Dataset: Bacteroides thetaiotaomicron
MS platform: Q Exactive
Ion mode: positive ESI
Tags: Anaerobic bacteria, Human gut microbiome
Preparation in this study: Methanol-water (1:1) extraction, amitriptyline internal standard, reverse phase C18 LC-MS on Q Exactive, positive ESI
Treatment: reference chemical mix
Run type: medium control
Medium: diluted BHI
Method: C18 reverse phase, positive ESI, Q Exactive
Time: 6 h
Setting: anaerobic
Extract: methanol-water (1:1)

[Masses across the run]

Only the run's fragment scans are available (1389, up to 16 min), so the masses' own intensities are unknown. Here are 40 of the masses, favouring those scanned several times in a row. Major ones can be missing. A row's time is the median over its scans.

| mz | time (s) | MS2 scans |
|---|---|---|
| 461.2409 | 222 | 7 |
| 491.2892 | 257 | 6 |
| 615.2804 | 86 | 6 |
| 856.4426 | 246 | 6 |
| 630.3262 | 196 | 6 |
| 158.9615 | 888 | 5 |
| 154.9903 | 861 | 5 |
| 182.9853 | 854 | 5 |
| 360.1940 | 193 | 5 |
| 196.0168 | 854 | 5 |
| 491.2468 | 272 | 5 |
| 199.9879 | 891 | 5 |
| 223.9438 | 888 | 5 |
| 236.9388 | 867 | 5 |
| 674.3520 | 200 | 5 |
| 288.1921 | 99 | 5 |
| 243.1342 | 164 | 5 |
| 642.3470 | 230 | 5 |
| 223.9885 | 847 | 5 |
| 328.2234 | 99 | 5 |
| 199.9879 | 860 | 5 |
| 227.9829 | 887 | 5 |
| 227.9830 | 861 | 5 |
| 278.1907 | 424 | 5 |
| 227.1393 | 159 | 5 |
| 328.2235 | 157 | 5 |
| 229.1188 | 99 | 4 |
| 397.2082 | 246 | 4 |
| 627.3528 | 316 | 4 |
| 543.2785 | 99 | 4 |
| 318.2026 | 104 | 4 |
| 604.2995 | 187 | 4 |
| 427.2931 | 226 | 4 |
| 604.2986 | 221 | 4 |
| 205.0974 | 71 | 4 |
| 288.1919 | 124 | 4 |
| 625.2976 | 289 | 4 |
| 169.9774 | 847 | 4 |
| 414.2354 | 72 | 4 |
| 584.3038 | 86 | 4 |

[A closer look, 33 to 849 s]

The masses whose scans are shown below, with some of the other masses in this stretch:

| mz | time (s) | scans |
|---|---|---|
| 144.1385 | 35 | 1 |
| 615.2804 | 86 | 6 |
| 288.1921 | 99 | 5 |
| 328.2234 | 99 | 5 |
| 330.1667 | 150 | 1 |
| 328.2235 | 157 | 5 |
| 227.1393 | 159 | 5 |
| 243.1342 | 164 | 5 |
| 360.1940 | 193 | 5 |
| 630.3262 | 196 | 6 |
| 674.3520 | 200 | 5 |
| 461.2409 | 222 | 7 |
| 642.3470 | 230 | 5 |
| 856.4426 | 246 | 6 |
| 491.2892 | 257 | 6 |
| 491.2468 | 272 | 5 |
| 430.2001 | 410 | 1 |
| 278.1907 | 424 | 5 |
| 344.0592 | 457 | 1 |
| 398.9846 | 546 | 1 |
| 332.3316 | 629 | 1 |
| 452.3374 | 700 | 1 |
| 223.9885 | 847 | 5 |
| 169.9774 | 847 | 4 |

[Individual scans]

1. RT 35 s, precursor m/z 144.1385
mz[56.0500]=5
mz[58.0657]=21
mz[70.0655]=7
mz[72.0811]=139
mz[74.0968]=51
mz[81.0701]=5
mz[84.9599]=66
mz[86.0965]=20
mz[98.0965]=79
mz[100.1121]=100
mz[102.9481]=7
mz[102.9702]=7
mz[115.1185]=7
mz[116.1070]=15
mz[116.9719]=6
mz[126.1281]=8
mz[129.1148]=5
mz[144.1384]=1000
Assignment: Composition C8H18NO+; not identified further.
Candidates for C8H17NO [M+H]+, with the chance of each:
  41% 3-(diethylamino)butan-2-one, CCN(CC)C(C)C(C)=O
  59% other
Annotated peaks:
  144.1384 = precursor
  126.1281 = C8H16N+ (H2O lost)
  116.1070 = C6H14NO+ (C2H4 lost)
  100.1121 = C6H14N+ (C2H4O lost)
  98.0965 = C6H12N+ (C2H6O lost)
  86.0965 = C5H12N+ (C3H6O lost)
  74.0968 = C4H12N+ (C4H6O lost)
  72.0811 = C4H10N+ (C4H8O lost)
  70.0655 = C4H8N+ (C4H10O lost)
  58.0657 = C3H8N+ (C5H10O lost)

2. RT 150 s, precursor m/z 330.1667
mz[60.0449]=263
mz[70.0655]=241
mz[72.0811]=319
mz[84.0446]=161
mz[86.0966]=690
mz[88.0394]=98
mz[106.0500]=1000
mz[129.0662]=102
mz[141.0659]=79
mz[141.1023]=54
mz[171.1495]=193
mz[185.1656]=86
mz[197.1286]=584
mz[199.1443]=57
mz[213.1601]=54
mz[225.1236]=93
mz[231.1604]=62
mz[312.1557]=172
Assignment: Composition C14H24N3O6+; not identified further.
Annotated peaks:
  312.1557 = C14H22N3O5+ (H2O lost)
  225.1236 = C11H17N2O3+
  213.1601 = C11H21N2O2+
  199.1443 = C10H19N2O2+
  197.1286 = C10H17N2O2+
  185.1656 = C10H21N2O+
  171.1495 = C9H19N2O+
  141.1023 = C7H13N2O+
  141.0659 = C6H9N2O2+
  129.0662 = C5H9N2O2+
  106.0500 = C3H8NO3+
  88.0394 = C3H6NO2+
  86.0966 = C5H12N+
  84.0446 = C4H6NO+
  72.0811 = C4H10N+
  70.0655 = C4H8N+
  60.0449 = C2H6NO+

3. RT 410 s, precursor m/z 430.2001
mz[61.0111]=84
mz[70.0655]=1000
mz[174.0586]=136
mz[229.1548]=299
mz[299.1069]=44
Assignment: Likely formula C19H31N3O6S ([M+H]+, ion C19H32N3O6S+).
Annotated peaks:
  299.1069 = C13H19N2O4S+
  229.1548 = C11H21N2O3+
  174.0586 = C7H12NO2S+
  70.0655 = C4H8N+
  61.0111 = C2H5S+

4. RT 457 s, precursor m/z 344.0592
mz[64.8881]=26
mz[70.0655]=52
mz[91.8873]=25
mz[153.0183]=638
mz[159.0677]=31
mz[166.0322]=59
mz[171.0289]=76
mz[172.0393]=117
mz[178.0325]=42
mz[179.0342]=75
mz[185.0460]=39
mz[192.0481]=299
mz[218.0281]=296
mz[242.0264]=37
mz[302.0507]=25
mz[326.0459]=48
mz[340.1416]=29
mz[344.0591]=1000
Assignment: Likely formula C17H13NO5S ([M+H]+, ion C17H14NO5S+).
Annotated peaks:
  344.0591 = precursor
  242.0264 = C13H8NO2S+
  218.0281 = C11H8NO2S+
  192.0481 = C10H10NOS+
  179.0342 = C9H7O4+
  178.0325 = C9H8NOS+
  172.0393 = C10H6NO2+
  171.0289 = C7H7O5+
  166.0322 = C8H8NOS+
  153.0183 = C7H5O4+

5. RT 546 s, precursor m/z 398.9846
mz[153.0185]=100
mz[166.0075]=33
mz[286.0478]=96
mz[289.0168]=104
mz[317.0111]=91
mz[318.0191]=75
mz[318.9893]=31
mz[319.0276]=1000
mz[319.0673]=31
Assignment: Likely formula C15H10O9S2 ([M+H]+, ion C15H11O9S2+).
Candidates for C15H10O9S2 [M+H]+, with the chance of each:
  13% O=c1cc(-c2ccc(O)c(O)c2SS(=O)(=O)O)oc2cc(O)cc(O)c12 (in silico)
  87% other
Annotated peaks:
  319.0276 = C15H11O6S+ (SO3 lost)
  317.0111 = C15H9O6S+ (H2O3S lost)
  289.0168 = C14H9O5S+
  153.0185 = C7H5O4+

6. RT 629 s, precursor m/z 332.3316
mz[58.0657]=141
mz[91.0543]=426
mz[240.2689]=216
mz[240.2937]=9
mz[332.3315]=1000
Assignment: Composition C23H42N+; not identified further. Likely class: Benzene and substituted derivatives.
Annotated peaks:
  332.3315 = precursor
  240.2689 = C16H34N+ (C7H8 lost)
  91.0543 = C7H7+
  58.0657 = C3H8N+

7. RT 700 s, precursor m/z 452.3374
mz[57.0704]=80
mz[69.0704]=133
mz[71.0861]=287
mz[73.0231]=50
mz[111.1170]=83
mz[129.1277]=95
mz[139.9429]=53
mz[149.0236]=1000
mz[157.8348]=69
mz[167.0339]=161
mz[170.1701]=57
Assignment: Likely formula C26H42O5 ([M+NH4]+, ion C26H46NO5+). Likely class: Benzene and substituted derivatives.
Annotated peaks:
  167.0339 = C8H7O4+
  149.0236 = C8H5O3+
  129.1277 = C8H17O+
  111.1170 = C8H15+
  71.0861 = C5H11+
  69.0704 = C5H9+
  57.0704 = C4H9+

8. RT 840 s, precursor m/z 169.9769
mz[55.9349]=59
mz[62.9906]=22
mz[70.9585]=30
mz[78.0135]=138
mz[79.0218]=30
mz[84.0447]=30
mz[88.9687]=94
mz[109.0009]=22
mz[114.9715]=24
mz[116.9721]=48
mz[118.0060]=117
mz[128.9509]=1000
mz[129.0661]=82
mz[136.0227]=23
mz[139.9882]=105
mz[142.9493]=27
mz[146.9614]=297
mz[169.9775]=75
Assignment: Likely inorganic or metal-containing ion.

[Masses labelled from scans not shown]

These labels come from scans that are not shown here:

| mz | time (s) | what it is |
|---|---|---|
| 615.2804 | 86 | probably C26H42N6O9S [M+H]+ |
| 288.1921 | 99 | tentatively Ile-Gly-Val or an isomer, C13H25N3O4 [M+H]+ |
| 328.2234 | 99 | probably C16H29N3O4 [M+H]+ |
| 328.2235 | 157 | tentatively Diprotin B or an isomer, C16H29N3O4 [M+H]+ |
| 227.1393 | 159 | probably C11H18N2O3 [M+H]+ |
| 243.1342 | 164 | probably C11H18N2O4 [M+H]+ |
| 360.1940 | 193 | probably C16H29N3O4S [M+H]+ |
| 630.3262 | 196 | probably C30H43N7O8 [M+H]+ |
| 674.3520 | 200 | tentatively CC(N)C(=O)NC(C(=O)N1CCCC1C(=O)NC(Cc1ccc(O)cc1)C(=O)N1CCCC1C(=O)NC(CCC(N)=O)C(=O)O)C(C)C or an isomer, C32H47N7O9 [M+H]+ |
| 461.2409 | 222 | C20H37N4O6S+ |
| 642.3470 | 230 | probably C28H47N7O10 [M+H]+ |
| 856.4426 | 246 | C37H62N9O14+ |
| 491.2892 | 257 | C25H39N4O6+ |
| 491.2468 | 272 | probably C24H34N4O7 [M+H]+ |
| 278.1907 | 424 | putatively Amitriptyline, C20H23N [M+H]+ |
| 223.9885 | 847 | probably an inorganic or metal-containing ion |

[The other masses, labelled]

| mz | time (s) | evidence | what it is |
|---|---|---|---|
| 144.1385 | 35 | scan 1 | C8H18NO+ |
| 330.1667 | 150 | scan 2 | C14H24N3O6+ |
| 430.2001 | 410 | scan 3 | probably C19H31N3O6S [M+H]+ |
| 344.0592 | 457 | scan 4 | probably C17H13NO5S [M+H]+ |
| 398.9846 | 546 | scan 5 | probably C15H10O9S2 [M+H]+ |
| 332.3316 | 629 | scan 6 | C23H42N+ |
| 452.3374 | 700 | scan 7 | probably C26H42O5 [M+NH4]+ |
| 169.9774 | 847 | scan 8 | probably an inorganic or metal-containing ion |